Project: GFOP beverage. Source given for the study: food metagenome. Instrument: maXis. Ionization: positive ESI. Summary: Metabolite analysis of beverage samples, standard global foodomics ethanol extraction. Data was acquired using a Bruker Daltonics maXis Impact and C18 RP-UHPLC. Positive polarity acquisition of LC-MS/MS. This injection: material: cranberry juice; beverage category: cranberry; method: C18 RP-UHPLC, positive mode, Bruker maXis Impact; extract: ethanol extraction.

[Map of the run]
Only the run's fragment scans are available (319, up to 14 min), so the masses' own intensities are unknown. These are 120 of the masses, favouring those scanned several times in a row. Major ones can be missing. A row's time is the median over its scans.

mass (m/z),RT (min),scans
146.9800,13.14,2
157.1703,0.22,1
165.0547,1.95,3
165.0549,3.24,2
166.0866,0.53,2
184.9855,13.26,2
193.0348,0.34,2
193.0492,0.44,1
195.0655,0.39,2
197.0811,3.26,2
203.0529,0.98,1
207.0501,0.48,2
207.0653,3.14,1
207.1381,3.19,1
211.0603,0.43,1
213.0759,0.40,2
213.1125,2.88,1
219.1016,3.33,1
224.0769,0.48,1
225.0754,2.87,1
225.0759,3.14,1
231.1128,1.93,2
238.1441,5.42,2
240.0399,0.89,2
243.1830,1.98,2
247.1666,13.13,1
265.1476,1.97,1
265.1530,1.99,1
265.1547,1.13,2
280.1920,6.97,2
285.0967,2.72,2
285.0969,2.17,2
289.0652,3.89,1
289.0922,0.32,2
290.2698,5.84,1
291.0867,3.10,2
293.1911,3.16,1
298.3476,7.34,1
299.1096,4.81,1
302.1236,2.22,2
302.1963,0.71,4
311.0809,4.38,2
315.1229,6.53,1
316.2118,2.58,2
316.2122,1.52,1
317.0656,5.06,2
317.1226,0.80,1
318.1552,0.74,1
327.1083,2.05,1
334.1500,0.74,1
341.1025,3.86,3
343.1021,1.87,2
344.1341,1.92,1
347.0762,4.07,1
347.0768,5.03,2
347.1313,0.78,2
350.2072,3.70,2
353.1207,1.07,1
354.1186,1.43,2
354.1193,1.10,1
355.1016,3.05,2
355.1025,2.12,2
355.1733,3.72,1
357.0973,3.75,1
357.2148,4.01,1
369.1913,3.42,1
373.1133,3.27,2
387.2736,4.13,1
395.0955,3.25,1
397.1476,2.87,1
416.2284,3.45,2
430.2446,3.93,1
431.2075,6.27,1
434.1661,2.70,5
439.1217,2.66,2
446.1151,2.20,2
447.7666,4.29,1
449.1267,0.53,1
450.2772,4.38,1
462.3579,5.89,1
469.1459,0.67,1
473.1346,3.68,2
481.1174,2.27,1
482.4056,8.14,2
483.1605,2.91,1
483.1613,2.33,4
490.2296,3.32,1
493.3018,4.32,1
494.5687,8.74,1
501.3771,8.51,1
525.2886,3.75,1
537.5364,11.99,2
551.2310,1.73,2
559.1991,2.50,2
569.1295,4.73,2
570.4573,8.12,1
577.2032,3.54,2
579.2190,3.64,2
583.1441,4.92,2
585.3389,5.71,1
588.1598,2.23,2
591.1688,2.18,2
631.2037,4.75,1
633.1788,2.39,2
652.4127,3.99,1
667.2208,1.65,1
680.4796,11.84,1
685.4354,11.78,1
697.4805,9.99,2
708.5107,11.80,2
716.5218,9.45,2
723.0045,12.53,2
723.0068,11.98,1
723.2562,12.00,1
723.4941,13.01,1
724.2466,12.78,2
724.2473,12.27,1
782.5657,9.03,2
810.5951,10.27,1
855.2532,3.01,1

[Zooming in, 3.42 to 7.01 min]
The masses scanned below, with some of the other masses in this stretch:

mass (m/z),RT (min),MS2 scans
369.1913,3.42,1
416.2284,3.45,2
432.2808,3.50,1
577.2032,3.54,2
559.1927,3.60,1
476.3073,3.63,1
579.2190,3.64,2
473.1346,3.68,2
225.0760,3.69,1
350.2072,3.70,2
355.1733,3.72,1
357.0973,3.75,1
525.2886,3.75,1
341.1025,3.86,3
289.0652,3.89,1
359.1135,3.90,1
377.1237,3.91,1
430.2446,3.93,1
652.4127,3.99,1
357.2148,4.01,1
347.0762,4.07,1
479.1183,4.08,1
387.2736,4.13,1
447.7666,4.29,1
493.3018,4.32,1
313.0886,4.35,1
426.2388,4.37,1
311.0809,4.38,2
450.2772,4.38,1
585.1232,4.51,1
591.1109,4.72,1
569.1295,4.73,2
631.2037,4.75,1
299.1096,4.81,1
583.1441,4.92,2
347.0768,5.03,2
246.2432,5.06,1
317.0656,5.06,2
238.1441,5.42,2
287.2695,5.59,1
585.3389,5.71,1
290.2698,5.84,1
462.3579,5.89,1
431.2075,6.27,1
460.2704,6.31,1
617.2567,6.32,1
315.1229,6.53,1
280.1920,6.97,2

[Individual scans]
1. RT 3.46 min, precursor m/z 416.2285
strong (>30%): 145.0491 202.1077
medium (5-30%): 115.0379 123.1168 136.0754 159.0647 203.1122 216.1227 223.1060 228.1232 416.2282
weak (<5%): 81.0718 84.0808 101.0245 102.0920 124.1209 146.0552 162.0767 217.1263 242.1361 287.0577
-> Ion C20H34NO8+, likely [M+H]+ of C20H33NO8; structure open. Estimated probability 0.93.
Peaks: 123.1168 C9H15+; 136.0754 C8H10NO+; 145.0491 C6H9O4+; 159.0647 C7H11O4+; 202.1077 C9H16NO4+; 216.1227 C10H18NO4+; 228.1232 C11H18NO4+; 416.2282 precursor
Structure candidates for C20H33NO8 [M+H]+, most likely first: 0.21 COC(=O)CCC(=O)OC1CC(C)(C)N(CCOC(=O)CCC(=O)O)C(C)(C)C1 (in silico); 0.79 not listed

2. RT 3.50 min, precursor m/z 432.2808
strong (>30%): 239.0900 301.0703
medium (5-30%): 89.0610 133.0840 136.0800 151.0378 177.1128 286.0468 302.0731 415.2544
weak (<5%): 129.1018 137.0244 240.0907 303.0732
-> The ion is C18H42NO10+. This scan alone may not settle the call. Much of the strong signal is not assigned to this ion.

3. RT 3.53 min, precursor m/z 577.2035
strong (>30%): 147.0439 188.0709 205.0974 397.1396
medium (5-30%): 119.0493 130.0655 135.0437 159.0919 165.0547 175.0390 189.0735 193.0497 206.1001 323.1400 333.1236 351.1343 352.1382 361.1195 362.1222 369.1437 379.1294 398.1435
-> Ion formula probably C27H33N2O12+. Another ion of the same compound would help confirm this. Estimated probability 0.79.
Peaks: 119.0493 C8H7O+; 130.0655 C9H8N+; 135.0437 C8H7O2+; 147.0439 C9H7O2+; 159.0919 C10H11N2+; 165.0547 C9H9O3+; 175.0390 C10H7O3+; 188.0709 C11H10NO2+; 193.0497 C10H9O4+; 205.0974 C11H13N2O2+; 323.1400 C19H19N2O3+; 333.1236 C20H17N2O3+; 351.1343 C20H19N2O4+; 369.1437 C20H21N2O5+; 379.1294 C21H19N2O5+; 397.1396 C21H21N2O6+

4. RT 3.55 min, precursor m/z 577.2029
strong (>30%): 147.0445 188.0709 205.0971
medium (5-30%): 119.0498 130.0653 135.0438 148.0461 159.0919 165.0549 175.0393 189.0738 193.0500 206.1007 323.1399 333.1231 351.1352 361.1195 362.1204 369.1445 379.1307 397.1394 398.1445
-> Ion formula probably C27H33N2O12+. Another ion of the same compound would help confirm this. Estimated probability 0.79.
Peaks: 119.0498 C8H7O+; 130.0653 C9H8N+; 135.0438 C8H7O2+; 147.0445 C9H7O2+; 159.0919 C10H11N2+; 165.0549 C9H9O3+; 175.0393 C10H7O3+; 188.0709 C11H10NO2+; 193.0500 C10H9O4+; 205.0971 C11H13N2O2+; 323.1399 C19H19N2O3+; 333.1231 C20H17N2O3+; 351.1352 C20H19N2O4+; 369.1445 C20H21N2O5+; 397.1394 C21H21N2O6+

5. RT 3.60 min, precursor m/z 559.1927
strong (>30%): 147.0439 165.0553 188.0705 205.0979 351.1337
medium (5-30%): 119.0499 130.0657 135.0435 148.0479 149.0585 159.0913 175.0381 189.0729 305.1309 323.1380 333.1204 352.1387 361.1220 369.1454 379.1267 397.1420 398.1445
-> Ion C27H31N2O11+, likely [M+H]+ of C27H30N2O11; structure open. Estimated probability 0.77.
Peaks: 119.0499 C8H7O+; 130.0657 C9H8N+; 135.0435 C8H7O2+; 147.0439 C9H7O2+; 159.0913 C10H11N2+; 165.0553 C9H9O3+; 175.0381 C10H7O3+; 188.0705 C11H10NO2+; 205.0979 C11H13N2O2+; 323.1380 C19H19N2O3+; 333.1204 C17H19NO6+•; 351.1337 C20H19N2O4+; 361.1220 C26H17O2+; 369.1454 C20H21N2O5+
Structure candidates for C27H30N2O11 [M+H]+, most likely first: 0.16 O=CC1=CCC2C(C(=O)NC(Cc3c[nH]c4ccccc34)C(=O)O)=COC(OC3OC(CO)C(O)C(O)C3O)C12 (in silico); 0.84 not listed

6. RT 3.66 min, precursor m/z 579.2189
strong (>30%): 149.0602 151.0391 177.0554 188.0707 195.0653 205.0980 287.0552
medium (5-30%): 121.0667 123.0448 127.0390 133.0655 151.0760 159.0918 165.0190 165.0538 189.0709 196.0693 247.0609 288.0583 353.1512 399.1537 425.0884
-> Ion C27H35N2O12+, likely [M+H]+ of C27H34N2O12; structure open. Estimated probability 0.95.
Peaks: 123.0448 C7H7O2+; 127.0390 C6H7O3+; 133.0655 C9H9O+; 149.0602 C9H9O2+; 151.0391 C8H7O3+; 151.0760 C9H11O2+; 159.0918 C10H11N2+; 165.0190 C8H5O4+; 165.0538 C9H9O3+; 177.0554 C10H9O3+; 188.0707 C11H10NO2+; 189.0709 C15H9+; 195.0653 C10H11O4+; 205.0980 C11H13N2O2+; 247.0609 C13H11O5+; 287.0552 C15H11O6+; 399.1537 C21H23N2O6+

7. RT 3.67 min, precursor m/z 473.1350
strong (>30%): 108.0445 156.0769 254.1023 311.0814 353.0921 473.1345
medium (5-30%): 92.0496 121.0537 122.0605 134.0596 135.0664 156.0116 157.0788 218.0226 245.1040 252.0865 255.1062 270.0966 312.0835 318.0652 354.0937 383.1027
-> Ion C18H25N4O9S+, likely [M+H]+ of C18H24N4O9S; structure open. Estimated probability 1.00.
Peaks: 92.0496 C6H6N+; 108.0445 C6H6NO+; 122.0605 C7H8NO+; 134.0596 C8H8NO+; 135.0664 C6H7N4+; 156.0116 C6H6NO2S+; 156.0769 C6H10N3O2+; 218.0226 C6H8N3O4S+; 245.1040 C12H13N4O2+; 252.0865 C12H14NO5+; 254.1023 C12H16NO5+; 270.0966 C12H16NO6+; 311.0814 C12H15N4O4S+; 318.0652 C12H16NO7S+; 353.0921 C14H17N4O5S+; 383.1027 C15H19N4O6S+; 473.1345 precursor
Structure candidates for C18H24N4O9S [M+H]+, most likely first: 0.18 COc1cc(NS(=O)(=O)c2ccc(NC3OC(CO)C(O)C(O)C3O)cc2)nc(OC)n1 (in silico); 0.82 not listed

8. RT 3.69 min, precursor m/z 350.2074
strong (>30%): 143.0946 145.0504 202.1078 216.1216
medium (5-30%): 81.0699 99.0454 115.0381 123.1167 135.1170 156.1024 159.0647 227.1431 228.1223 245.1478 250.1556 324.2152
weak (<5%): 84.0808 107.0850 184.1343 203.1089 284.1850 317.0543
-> Small ions: 156.1024 C8H14NO2+, 135.1170 C10H15+, 123.1167 C9H15+, 81.0699 C6H9+.

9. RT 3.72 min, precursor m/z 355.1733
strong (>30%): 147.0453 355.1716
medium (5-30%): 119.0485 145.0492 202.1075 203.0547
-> Ion formula probably C16H28NaO7+.

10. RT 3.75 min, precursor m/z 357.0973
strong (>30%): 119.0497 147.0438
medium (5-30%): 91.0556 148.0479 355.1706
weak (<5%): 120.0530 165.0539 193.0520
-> Ion C19H17O7+, likely [M+H]+ of C19H16O7; structure open. Estimated probability 0.77.
Peaks: 119.0497 C8H7O+; 147.0438 C9H7O2+

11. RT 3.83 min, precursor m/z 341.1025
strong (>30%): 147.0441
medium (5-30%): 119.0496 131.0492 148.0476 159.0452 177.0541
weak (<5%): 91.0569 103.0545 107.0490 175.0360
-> The ion is C19H17O6+. Estimated probability 0.99.
Peaks: 119.0496 C8H7O+; 131.0492 C9H7O+; 147.0441 C9H7O2+; 177.0541 C10H9O3+

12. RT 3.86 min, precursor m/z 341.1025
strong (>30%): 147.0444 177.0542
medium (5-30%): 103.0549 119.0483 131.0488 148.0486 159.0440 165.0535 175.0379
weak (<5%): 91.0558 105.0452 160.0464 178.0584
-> The ion is C19H17O6+. Estimated probability 0.99.
Peaks: 103.0549 C8H7+; 119.0483 C8H7O+; 131.0488 C9H7O+; 147.0444 C9H7O2+; 159.0440 C10H7O2+; 177.0542 C10H9O3+

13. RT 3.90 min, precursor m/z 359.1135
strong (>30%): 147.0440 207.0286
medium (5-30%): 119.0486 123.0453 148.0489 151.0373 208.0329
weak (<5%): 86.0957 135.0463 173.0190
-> No annotation.

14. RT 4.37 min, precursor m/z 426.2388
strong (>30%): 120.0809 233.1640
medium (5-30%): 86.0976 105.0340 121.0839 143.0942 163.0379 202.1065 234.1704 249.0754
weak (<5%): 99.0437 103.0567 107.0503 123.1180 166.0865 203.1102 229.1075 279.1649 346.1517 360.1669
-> Ion C24H32N3O4+, likely [M+H]+ of C24H31N3O4; structure open. Estimated probability 0.95.
Peaks: 105.0340 C7H5O+; 120.0809 C8H10N+; 163.0379 C7H5N3O2+•; 233.1640 C14H21N2O+; 234.1704 C11H24NO4+
Structure candidates for C24H31N3O4 [M+H]+, most likely first: 0.25 Phe-Leu-Phe, CC(C)CC(NC(=O)C(N)Cc1ccccc1)C(=O)NC(Cc1ccccc1)C(=O)O; 0.14 Leu-Phe-Phe, CC(C)CC(N)C(=O)NC(Cc1ccccc1)C(=O)NC(Cc1ccccc1)C(=O)O; 0.04 Phe-Phe-Leu, CC(C)CC(NC(=O)C(Cc1ccccc1)NC(=O)C(N)Cc1ccccc1)C(=O)O; 0.03 Phe-Ile-Phe, CCC(C)C(NC(=O)C(N)Cc1ccccc1)C(=O)NC(Cc1ccccc1)C(=O)O; 0.54 not listed

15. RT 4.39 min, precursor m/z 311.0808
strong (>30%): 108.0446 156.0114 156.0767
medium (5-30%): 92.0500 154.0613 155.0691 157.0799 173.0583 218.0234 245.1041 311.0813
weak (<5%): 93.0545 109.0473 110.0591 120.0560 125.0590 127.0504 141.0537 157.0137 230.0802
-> Likely Sulfadimethoxine, COc1cc(NS(=O)(=O)c2ccc(N)cc2)nc(OC)n1 (C12H14N4O4S, [M+H]+). Estimated probability 0.79. Likely class: Benzene and substituted derivatives.
Peaks: 92.0500 C6H6N+ from *c1ccc(N)cc1; 108.0446 C6H6NO+; 127.0504 C5H7N2O2+; 154.0613 C6H8N3O2+ from *Nc1cc(OC)nc(OC)n1; 156.0114 C6H6NO2S+ from *S(=O)(=O)c1ccc(N)cc1; 156.0767 C6H10N3O2+ from *Nc1cc(OC)nc(OC)n1; 218.0234 C6H8N3O4S+ from *S(=O)(=O)Nc1cc(OC)nc(OC)n1; 245.1041 C12H13N4O2+; 311.0813 precursor
Structure candidates for C12H14N4O4S [M+H]+, most likely first: 0.79 Sulfadimethoxine, COc1cc(NS(=O)(=O)c2ccc(N)cc2)nc(OC)n1; 0.09 sulphamoprine, COc1cc(OC)nc(NS(=O)(=O)c2ccc(N)cc2)n1; 0.05 Sulfadoxine, COc1ncnc(NS(=O)(=O)c2ccc(N)cc2)c1OC; 0.07 not listed

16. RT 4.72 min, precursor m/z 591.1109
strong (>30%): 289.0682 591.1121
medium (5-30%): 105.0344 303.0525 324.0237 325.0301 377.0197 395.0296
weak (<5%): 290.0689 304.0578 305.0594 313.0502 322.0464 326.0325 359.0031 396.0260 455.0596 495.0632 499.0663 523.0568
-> Ion C28H24NaO13+, likely [M+Na]+ of C28H24O13; structure open.

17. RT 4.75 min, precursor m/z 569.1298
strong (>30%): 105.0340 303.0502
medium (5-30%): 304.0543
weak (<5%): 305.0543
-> Elutes with scan 16, and together they fit one molecule, C28H24O13, as [M+Na]+ there and [M+H]+ here. That would make the ion C28H25O13+.
Peaks: 105.0340 C7H5O+; 303.0502 C15H11O7+

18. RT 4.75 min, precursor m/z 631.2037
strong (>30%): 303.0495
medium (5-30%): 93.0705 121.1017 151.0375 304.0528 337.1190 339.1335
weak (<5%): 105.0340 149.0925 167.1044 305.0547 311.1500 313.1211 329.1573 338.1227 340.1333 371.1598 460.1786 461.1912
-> [M+H]+ of C31H34O14; a weak lead is Cypellogin A, CC(C)(O)C1CC=C(C(=O)OCC2OC(Oc3c(-c4ccc(O)c(O)c4)oc4cc(O)cc(O)c4c3=O)C(O)C(O)C2O)CC1 or something close to it. Estimated probability 0.52.
Peaks: 93.0705 C7H9+; 121.1017 C9H13+; 303.0495 C15H11O7+; 311.1500 C16H23O6+

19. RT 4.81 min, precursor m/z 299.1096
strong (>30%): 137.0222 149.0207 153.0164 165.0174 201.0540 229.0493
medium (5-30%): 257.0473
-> Ion formula probably C12H20NaO7+. This scan alone may not settle the call.

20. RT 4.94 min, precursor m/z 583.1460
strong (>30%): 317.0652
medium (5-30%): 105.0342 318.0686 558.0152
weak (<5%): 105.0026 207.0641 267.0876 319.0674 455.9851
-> Ion C29H27O13+, likely [M+H]+ of C29H26O13; structure open. Estimated probability 0.97.
Peaks: 105.0342 C7H5O+; 317.0652 C16H13O7+
Structure candidates for C29H26O13 [M+H]+, most likely first: 0.07 COc1cc(-c2oc3cc(O)cc(O)c3c(=O)c2OC2OC(COC(=O)c3ccccc3)C(O)C(O)C2O)ccc1O (in silico); 0.06 COc1cc(O)c2c(=O)c(OC3OC(COC(=O)c4ccccc4)C(O)C(O)C3O)c(-c3ccc(O)c(O)c3)oc2c1 (in silico); 0.87 not listed

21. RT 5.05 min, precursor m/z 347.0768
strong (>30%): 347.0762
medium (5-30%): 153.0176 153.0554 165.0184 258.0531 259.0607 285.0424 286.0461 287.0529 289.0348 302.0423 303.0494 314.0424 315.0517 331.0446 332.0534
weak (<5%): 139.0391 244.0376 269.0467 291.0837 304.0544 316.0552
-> The ion is C17H15O8+. Estimated probability 1.00.
Peaks: 139.0391 C7H7O3+; 153.0176 C7H5O4+; 153.0554 C8H9O3+; 165.0184 C8H5O4+; 244.0376 C13H8O5+•; 258.0531 C14H10O5+•; 259.0607 C14H11O5+; 289.0348 C14H9O7+; 302.0423 C15H10O7+•; 303.0494 C15H11O7+; 314.0424 C16H10O7+•; 331.0446 C16H11O8+; 332.0534 C16H12O8+•; 347.0762 precursor

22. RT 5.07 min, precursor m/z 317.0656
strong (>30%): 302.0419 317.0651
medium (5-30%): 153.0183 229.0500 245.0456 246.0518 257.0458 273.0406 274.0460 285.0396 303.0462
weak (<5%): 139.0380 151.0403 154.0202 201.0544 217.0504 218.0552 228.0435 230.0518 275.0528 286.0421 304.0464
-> The ion is C16H13O7+. Estimated probability 1.00.
Peaks: 153.0183 C7H5O4+; 217.0504 C12H9O4+; 229.0500 C13H9O4+; 246.0518 C13H10O5+•; 285.0396 C15H9O6+; 302.0419 C15H10O7+•; 317.0651 precursor

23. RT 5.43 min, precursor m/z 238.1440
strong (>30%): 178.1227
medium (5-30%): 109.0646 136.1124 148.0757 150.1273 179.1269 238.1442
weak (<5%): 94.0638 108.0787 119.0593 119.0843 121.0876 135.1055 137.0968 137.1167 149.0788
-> Ion C13H20NO3+, likely [M+H]+ of C13H19NO3; structure open. Estimated probability 0.86.
Peaks: 109.0646 C7H9O+; 136.1124 C9H14N+; 148.0757 C9H10NO+; 150.1273 C10H16N+; 178.1227 C11H16NO+; 238.1442 precursor

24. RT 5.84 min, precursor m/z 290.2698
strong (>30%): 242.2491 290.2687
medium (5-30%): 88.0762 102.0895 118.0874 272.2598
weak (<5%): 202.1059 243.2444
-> The ion is C16H36NO3+.

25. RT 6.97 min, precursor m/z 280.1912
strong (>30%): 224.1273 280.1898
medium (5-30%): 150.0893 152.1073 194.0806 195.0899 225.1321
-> Ion C16H26NO3+, likely [M+H]+ of C16H25NO3; structure open. Estimated probability 0.97.
Peaks: 152.1073 C9H14NO+; 194.0806 C10H12NO3+; 195.0899 C10H13NO3+•; 224.1273 C12H18NO3+; 280.1898 precursor

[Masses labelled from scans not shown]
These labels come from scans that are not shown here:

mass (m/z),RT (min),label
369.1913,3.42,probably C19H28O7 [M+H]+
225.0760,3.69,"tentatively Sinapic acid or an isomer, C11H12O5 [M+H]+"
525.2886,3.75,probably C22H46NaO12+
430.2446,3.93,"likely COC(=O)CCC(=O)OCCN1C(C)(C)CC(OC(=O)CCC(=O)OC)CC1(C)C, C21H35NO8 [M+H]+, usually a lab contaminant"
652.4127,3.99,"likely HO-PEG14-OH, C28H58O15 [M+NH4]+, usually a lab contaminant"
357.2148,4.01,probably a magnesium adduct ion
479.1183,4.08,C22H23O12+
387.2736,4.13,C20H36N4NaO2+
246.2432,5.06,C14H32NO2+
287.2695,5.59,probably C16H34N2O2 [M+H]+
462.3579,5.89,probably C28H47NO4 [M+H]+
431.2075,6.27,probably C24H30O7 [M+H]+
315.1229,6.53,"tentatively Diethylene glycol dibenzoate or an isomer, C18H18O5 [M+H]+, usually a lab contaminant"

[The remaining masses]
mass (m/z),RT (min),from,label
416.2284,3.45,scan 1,probably C20H33NO8 [M+H]+
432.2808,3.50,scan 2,probably C18H42NO10+ (the spectrum may be mixed)
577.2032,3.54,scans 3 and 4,tentatively C27H33N2O12+
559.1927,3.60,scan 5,probably C27H30N2O11 [M+H]+
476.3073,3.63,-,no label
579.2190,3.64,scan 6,probably C27H34N2O12 [M+H]+
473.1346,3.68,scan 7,probably C18H24N4O9S [M+H]+
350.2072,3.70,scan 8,no label
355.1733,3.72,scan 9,tentatively C16H28NaO7+
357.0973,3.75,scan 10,probably C19H16O7 [M+H]+
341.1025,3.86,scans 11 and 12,C19H17O6+
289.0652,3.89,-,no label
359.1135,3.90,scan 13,no label
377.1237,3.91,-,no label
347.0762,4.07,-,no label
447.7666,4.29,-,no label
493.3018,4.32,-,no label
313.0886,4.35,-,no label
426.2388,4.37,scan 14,probably C24H31N3O4 [M+H]+
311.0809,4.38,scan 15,"likely Sulfadimethoxine, C12H14N4O4S [M+H]+, often an added standard"
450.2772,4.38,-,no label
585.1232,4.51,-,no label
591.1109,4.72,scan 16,probably C28H24O13 [M+Na]+
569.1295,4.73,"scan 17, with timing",probably [M+H]+ of the molecule that gives 591.1109 (C28H24O13)
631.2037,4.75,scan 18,"tentatively Cypellogin A or an isomer, C31H34O14 [M+H]+"
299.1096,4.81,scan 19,tentatively C12H20NaO7+
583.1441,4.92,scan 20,probably C29H26O13 [M+H]+
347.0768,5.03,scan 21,C17H15O8+
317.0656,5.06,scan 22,C16H13O7+
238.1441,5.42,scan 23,probably C13H19NO3 [M+H]+
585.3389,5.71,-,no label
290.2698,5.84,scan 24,probably C16H36NO3+
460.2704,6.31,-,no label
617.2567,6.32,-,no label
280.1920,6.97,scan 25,probably C16H25NO3 [M+H]+

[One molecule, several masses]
- At 4.72 min, 2 masses probably come from one molecule, C28H24O13: 591.1109 [M+Na]+ and 569.1295 [M+H]+.